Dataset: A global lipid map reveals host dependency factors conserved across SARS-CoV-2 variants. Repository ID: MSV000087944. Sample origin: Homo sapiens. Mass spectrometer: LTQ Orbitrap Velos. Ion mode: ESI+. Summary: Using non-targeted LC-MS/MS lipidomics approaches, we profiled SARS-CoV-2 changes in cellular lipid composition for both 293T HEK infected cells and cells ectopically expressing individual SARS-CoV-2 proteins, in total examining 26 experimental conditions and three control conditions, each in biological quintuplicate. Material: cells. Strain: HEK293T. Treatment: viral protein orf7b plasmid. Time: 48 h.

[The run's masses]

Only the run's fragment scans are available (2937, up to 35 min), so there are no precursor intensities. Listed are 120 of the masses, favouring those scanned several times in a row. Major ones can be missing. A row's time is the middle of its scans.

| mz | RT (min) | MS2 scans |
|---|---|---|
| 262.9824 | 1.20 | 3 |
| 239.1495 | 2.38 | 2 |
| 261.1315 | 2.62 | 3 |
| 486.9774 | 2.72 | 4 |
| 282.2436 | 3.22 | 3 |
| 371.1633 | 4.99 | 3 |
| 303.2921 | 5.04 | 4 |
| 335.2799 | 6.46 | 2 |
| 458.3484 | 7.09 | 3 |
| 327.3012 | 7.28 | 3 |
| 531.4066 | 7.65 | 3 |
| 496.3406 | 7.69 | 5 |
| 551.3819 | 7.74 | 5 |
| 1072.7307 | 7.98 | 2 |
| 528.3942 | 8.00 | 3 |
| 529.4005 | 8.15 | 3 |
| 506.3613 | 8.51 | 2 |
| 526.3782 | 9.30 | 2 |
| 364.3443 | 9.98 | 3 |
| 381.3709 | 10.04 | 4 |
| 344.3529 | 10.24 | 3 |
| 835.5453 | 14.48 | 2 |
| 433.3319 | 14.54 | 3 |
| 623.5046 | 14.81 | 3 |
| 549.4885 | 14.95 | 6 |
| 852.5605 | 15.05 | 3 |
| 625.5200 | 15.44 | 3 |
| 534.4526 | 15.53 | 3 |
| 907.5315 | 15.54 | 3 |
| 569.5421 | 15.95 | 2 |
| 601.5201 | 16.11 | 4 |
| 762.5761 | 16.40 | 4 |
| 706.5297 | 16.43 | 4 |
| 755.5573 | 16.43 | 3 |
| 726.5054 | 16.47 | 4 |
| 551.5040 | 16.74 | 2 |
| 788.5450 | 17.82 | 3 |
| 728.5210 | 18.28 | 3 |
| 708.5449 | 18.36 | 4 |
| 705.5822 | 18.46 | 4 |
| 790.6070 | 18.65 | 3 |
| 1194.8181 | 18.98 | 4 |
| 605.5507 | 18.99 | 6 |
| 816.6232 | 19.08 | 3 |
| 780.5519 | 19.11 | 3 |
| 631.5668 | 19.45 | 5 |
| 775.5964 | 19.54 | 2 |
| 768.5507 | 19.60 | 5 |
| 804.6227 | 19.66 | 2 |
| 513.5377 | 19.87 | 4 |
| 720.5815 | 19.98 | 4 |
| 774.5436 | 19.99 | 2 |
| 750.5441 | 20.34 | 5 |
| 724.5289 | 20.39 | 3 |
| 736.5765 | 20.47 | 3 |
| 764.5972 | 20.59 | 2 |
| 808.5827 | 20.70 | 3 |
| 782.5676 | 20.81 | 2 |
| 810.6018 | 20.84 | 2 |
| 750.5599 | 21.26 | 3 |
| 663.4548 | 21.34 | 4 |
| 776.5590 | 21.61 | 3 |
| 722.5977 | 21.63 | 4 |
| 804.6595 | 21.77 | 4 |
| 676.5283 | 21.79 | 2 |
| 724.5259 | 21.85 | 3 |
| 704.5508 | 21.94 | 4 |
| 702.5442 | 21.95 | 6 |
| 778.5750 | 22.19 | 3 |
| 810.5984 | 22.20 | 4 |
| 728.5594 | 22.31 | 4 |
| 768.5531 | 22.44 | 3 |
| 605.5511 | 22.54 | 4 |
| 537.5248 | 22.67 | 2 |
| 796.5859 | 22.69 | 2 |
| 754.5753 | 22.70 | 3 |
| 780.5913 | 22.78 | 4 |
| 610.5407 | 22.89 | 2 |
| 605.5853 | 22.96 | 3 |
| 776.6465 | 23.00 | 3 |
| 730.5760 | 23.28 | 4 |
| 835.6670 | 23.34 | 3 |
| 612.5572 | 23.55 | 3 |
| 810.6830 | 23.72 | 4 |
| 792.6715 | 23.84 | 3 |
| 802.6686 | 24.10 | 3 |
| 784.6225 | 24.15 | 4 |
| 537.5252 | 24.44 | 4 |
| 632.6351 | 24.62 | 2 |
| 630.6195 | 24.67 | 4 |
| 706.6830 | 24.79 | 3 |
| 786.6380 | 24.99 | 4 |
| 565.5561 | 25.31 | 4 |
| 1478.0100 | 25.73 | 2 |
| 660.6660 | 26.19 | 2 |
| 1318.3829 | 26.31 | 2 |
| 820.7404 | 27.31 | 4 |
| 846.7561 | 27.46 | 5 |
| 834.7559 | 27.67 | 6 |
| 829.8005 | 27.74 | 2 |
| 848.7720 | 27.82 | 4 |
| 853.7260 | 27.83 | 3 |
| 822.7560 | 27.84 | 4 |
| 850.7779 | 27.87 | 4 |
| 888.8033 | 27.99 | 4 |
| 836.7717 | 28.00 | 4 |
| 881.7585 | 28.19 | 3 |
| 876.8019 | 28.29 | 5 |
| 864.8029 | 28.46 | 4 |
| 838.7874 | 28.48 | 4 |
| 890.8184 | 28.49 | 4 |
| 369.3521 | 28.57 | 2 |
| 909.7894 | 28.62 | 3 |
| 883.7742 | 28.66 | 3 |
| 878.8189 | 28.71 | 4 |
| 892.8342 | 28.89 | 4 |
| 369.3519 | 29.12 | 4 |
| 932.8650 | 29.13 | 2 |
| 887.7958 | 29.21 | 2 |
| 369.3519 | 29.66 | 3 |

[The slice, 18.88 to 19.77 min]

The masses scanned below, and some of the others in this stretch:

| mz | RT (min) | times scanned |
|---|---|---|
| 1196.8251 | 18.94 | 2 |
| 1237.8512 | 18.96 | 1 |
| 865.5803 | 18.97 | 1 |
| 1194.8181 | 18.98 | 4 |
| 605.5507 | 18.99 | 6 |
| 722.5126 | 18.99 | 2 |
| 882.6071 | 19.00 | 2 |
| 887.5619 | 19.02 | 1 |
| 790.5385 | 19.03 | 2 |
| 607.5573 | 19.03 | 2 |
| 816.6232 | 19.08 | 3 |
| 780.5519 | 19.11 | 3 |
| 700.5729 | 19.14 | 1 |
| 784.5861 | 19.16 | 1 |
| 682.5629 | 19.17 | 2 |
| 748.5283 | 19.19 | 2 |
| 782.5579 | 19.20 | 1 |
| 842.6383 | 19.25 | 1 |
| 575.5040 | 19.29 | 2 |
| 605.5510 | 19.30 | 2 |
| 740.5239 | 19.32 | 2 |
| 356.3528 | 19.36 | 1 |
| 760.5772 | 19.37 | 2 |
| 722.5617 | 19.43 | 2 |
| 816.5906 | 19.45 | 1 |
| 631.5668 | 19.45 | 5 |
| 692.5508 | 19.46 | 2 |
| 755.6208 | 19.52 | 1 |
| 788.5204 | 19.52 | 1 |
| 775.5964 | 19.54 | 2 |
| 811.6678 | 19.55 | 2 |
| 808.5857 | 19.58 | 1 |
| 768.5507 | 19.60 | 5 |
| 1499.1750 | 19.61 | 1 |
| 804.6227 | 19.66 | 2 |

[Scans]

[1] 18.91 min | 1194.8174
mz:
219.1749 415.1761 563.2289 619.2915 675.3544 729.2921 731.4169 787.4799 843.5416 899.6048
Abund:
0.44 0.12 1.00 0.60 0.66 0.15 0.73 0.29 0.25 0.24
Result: Ion formula probably C73H112NO12+.
Annotated peaks:
  m/z 219.1749 C15H23O+
  m/z 415.1761 C23H27O7+
  m/z 675.3544 C40H51O9+
  m/z 729.2921 C41H45O12+
  m/z 731.4169 C44H59O9+
  m/z 787.4799 C48H67O9+
  m/z 843.5416 C52H75O9+
  m/z 899.6048 C56H83O9+

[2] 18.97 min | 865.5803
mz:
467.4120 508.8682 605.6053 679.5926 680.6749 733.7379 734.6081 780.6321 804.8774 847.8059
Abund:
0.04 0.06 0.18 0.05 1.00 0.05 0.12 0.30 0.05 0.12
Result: Ion formula probably C45H86O13P+. Another ion of the same compound would help confirm this. Much of the strong signal is not assigned to this ion.

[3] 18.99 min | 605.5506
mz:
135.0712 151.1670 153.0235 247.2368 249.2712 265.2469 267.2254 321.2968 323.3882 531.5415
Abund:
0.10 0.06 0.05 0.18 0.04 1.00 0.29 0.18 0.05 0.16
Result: Ion formula probably C39H73O4+. A better scan would help confirm this. Much of the strong signal is not assigned to this ion.

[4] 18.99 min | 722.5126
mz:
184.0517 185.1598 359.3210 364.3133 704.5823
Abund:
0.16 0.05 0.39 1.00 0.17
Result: The ion is C41H73NO7P+. Class: Glycerophospholipids. A better scan would help confirm this.

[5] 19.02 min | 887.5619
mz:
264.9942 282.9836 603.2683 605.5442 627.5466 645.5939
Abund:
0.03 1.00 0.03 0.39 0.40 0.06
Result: Ion C45H85NaO13P+, likely [M+Na]+ of C45H85O13P; structure open. A better scan would help confirm this.
Annotated peaks:
  m/z 282.9836 C5H9NaO10P+

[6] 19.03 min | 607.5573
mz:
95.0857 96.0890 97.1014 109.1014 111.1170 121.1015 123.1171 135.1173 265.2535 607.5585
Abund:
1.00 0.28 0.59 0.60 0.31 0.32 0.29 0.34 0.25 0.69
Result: Ion formula probably C39H73O4+. What was isolated is the M+2 isotope of that ion.

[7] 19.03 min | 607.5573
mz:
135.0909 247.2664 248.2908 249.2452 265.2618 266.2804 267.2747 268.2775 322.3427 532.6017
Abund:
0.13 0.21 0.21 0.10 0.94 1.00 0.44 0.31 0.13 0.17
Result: Ion formula probably C39H73O4+. What was isolated is the M+2 isotope of that ion.

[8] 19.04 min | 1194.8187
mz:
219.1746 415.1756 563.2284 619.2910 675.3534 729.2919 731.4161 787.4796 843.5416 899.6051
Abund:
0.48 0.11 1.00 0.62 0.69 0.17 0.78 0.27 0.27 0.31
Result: Ion formula probably C73H112NO12+.
Annotated peaks:
  m/z 219.1746 C15H23O+
  m/z 415.1756 C23H27O7+
  m/z 675.3534 C40H51O9+
  m/z 729.2919 C41H45O12+
  m/z 731.4161 C44H59O9+
  m/z 787.4796 C48H67O9+
  m/z 843.5416 C52H75O9+
  m/z 899.6051 C56H83O9+

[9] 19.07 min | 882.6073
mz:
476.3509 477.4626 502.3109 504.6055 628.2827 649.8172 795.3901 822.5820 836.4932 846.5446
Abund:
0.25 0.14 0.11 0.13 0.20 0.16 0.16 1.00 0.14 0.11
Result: Appears at about the same time as scan 5, and the two masses fit one molecule, C45H85O13P, as [M+Na]+ there and [M+NH4]+ here. The ion is then C45H89NO13P+.

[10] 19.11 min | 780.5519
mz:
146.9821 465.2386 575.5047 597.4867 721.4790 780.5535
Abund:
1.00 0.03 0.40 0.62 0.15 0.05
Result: Ion C42H80NNaO8P+, likely [M+Na]+ of C42H80NO8P; structure open. Class: Glycerophospholipids.
Annotated peaks:
  m/z 146.9821 C2H5NaO4P+
  m/z 575.5047 C37H67O4+
  m/z 721.4790 C39H71NaO8P+ (C3H9N lost)
  m/z 780.5535 C42H80NNaO8P+ (precursor)

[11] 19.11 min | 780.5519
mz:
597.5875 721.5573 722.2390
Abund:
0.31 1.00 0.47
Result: Ion formula probably C42H80NNaO8P+. A better scan would help confirm this.

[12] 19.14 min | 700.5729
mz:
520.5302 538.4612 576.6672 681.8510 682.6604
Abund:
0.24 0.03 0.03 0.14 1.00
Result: Ion formula probably C40H78NO8+. A better scan would help confirm this. Much of the strong signal is not assigned to this ion.

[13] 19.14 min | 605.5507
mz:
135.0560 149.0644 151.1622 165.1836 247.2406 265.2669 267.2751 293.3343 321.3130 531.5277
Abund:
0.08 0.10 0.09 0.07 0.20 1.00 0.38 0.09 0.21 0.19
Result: Ion formula probably C39H73O4+. A better scan would help confirm this. Much of the strong signal is not assigned to this ion.

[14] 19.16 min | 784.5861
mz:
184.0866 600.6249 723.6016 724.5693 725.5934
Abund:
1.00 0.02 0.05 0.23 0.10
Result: Ion formula probably C44H83NO8P+.

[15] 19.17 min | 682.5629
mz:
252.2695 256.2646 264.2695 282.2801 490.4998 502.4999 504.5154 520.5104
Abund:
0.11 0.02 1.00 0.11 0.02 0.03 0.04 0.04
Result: Likely the lipid HexCer 34:1;O2 (C40H77NO8, [M+H-H2O]+).
Annotated peaks:
  m/z 252.2695 C17H34N+
  m/z 264.2695 C18H34N+
  m/z 282.2801 C18H36NO+
  m/z 504.5154 C34H66NO+ (C6H10O6 lost)

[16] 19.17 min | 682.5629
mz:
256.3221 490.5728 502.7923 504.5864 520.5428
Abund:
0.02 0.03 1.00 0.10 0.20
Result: The ion is C40H76NO7+. A better scan would help confirm this. Much of the strong signal is not assigned to this ion.

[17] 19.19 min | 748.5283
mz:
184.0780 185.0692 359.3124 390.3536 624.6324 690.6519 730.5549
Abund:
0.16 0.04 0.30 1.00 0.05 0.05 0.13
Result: The ion is C43H75NO7P+. A better scan would help confirm this. Much of the strong signal is not assigned to this ion.

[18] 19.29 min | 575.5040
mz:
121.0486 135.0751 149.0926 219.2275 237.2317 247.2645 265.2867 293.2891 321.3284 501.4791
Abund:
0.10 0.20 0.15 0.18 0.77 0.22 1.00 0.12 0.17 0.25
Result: Ion formula probably C37H67O4+. A better scan would help confirm this. Much of the strong signal is not assigned to this ion.

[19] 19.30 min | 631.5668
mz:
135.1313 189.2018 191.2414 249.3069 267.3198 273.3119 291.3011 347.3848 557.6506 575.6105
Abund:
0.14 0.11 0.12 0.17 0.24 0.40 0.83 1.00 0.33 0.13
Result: The ion is C41H75O4+. A better scan would help confirm this. Much of the strong signal is not assigned to this ion.

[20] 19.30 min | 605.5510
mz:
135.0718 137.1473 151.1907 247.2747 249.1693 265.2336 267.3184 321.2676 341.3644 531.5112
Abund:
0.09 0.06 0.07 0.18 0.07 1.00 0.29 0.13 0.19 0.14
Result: Ion formula probably C39H73O4+. A better scan would help confirm this. Much of the strong signal is not assigned to this ion.

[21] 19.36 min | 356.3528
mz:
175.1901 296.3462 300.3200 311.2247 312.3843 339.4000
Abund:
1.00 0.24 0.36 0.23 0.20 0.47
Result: The ion is C22H46NO2+.

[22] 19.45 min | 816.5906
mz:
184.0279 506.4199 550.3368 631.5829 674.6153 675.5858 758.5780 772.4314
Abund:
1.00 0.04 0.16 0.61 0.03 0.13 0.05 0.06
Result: Ion formula probably C48H83NO7P+. A better scan would help confirm this.
Annotated peaks:
  m/z 184.0279 C8H9O3P+•
  m/z 506.4199 C31H56NO4+
  m/z 631.5829 C45H75O+ (C3H8NO6P lost)
  m/z 675.5858 C43H80O3P+ (C5H3NO4 lost)

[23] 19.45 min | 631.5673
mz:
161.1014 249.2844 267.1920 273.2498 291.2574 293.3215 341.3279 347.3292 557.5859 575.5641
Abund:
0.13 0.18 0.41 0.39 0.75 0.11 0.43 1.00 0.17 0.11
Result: Ion formula probably C41H75O4+. Much of the strong signal is not assigned to this ion.

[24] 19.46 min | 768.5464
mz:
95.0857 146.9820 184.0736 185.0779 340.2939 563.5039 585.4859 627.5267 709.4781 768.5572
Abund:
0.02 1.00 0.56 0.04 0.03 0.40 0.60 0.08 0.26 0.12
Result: Ion formula probably C43H77NO8P+. What was isolated is the M+2 isotope of that ion.

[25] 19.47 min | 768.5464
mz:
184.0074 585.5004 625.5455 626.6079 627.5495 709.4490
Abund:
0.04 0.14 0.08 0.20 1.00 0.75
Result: The ion is C43H77NO8P+. What was isolated is the M+2 isotope of that ion.

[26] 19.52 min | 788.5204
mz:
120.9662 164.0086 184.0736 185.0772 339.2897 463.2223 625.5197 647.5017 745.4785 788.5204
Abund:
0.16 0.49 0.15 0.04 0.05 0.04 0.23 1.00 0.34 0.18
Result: Ion formula probably C43H76NNaO8P+. Class: Glycerophospholipids.
Annotated peaks:
  m/z 164.0086 C2H8NNaO4P+
  m/z 339.2897 C21H39O3+
  m/z 463.2223 C23H37NaO6P+
  m/z 625.5197 C41H69O4+ (C2H7NNaO4P lost)
  m/z 647.5017 C41H68NaO4+ (C2H8NO4P lost)
  m/z 745.4785 C41H71NaO8P+ (C2H5N lost)
  m/z 788.5204 C43H76NNaO8P+ (precursor)

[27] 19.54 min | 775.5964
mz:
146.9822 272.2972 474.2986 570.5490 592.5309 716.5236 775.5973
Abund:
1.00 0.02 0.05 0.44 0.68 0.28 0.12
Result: Ion formula probably C42H84N2O8P+. Class: Glycerophospholipids. A better scan would help confirm this.
Annotated peaks:
  m/z 474.2986 C24H45NO6P+
  m/z 570.5490 C38H70N2O+•
  m/z 592.5309 C37H70NO4+ (C5H14NO4P lost)
  m/z 716.5236 C39H75NO8P+ (C3H9N lost)
  m/z 775.5973 C42H84N2O8P+ (precursor)

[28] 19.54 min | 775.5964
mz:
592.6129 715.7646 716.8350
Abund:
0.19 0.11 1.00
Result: Ion formula probably C42H84N2O8P+. A better scan would help confirm this. Much of the strong signal is not assigned to this ion.

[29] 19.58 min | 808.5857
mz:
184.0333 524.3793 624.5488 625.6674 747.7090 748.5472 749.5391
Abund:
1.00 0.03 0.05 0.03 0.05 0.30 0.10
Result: Ion formula probably C46H83NO8P+.

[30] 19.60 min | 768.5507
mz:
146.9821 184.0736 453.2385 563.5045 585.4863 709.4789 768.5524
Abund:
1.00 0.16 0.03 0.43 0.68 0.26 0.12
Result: Ion C41H80NNaO8P+, likely [M+Na]+ of C41H80NO8P; structure open. Class: Glycerophospholipids.
Annotated peaks:
  m/z 146.9821 C2H5NaO4P+
  m/z 563.5045 C36H67O4+
  m/z 585.4863 C36H66NaO4+ (C5H14NO4P lost)
  m/z 709.4789 C38H71NaO8P+ (C3H9N lost)
  m/z 768.5524 C41H80NNaO8P+ (precursor)

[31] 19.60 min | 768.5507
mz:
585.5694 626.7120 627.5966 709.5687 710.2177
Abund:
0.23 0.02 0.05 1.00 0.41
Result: Ion formula probably C41H80NNaO8P+. A better scan would help confirm this.

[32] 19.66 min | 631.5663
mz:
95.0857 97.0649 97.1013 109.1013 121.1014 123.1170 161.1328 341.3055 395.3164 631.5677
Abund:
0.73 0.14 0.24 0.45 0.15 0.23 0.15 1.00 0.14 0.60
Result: Ion C41H75O4+, likely [M+H-H2O]+ of C41H76O5; structure open. Class: Glycerolipids.
Annotated peaks:
  m/z 95.0857 C7H11+
  m/z 97.0649 C6H9O+
  m/z 97.1013 C7H13+
  m/z 109.1013 C8H13+
  m/z 121.1014 C9H13+
  m/z 123.1170 C9H15+
  m/z 161.1328 C12H17+
  m/z 341.3055 C21H41O3+
  m/z 395.3164 C24H43O4+
  m/z 631.5677 C41H75O4+ (precursor)

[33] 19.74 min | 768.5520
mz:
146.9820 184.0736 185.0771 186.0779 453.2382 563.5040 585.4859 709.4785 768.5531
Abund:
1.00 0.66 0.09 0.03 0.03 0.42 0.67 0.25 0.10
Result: Ion C41H80NNaO8P+, likely [M+Na]+ of C41H80NO8P; structure open. Class: Glycerophospholipids.
Annotated peaks:
  m/z 146.9820 C2H5NaO4P+
  m/z 563.5040 C36H67O4+
  m/z 585.4859 C36H66NaO4+ (C5H14NO4P lost)
  m/z 709.4785 C38H71NaO8P+ (C3H9N lost)
  m/z 768.5531 C41H80NNaO8P+ (precursor)

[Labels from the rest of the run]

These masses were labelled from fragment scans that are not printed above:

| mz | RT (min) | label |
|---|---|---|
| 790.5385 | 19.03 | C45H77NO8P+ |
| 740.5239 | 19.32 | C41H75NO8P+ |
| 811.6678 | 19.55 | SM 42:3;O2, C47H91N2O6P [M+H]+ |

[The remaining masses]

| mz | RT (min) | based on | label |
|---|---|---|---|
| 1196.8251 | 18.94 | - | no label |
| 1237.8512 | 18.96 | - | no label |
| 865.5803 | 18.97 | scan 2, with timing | probably [M+H]+ of the molecule that gives 887.5619 (C45H85O13P) |
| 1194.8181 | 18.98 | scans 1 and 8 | tentatively C73H112NO12+ |
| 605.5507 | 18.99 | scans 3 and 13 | tentatively C39H73O4+ (the spectrum may be mixed) |
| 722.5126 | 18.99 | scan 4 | probably C41H73NO7P+ |
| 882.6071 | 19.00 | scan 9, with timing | probably [M+NH4]+ of the molecule that gives 887.5619 (C45H85O13P) |
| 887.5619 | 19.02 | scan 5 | probably C45H85O13P [M+Na]+ |
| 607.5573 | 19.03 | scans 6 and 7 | perhaps an isotope peak of C39H73O4+ |
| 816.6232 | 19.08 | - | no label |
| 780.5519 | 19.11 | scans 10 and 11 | probably C42H80NO8P [M+Na]+ |
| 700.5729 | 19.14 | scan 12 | tentatively C40H78NO8+ (the spectrum may be mixed) |
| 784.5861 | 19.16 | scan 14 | tentatively C44H83NO8P+ |
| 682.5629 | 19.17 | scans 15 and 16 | likely HexCer 34:1;O2, C40H77NO8 [M+H-H2O]+ |
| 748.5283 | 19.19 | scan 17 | probably C43H75NO7P+ (the spectrum may be mixed) |
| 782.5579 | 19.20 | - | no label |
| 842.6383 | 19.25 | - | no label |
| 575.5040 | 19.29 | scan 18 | tentatively C37H67O4+ (the spectrum may be mixed) |
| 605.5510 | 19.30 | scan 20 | tentatively C39H73O4+ (the spectrum may be mixed) |
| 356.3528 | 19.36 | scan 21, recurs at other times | probably C22H46NO2+ (perhaps background, or a peak's tail) |
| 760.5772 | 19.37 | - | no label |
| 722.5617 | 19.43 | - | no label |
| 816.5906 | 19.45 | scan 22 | tentatively C48H83NO7P+ |
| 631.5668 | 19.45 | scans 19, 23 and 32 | probably C41H76O5 [M+H-H2O]+ |
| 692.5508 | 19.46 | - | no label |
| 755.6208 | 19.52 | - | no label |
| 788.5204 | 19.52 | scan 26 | tentatively C43H76NNaO8P+ |
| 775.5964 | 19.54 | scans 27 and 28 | tentatively C42H84N2O8P+ |
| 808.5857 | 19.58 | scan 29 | tentatively C46H83NO8P+ |
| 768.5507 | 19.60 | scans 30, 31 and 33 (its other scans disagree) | probably C41H80NO8P [M+Na]+ |
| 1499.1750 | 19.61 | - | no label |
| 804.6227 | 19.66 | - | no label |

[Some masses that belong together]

- At 19.02 min, 3 masses probably come from one molecule, C45H85O13P: 887.5619 [M+Na]+, 865.5803 [M+H]+ and 882.6071 [M+NH4]+.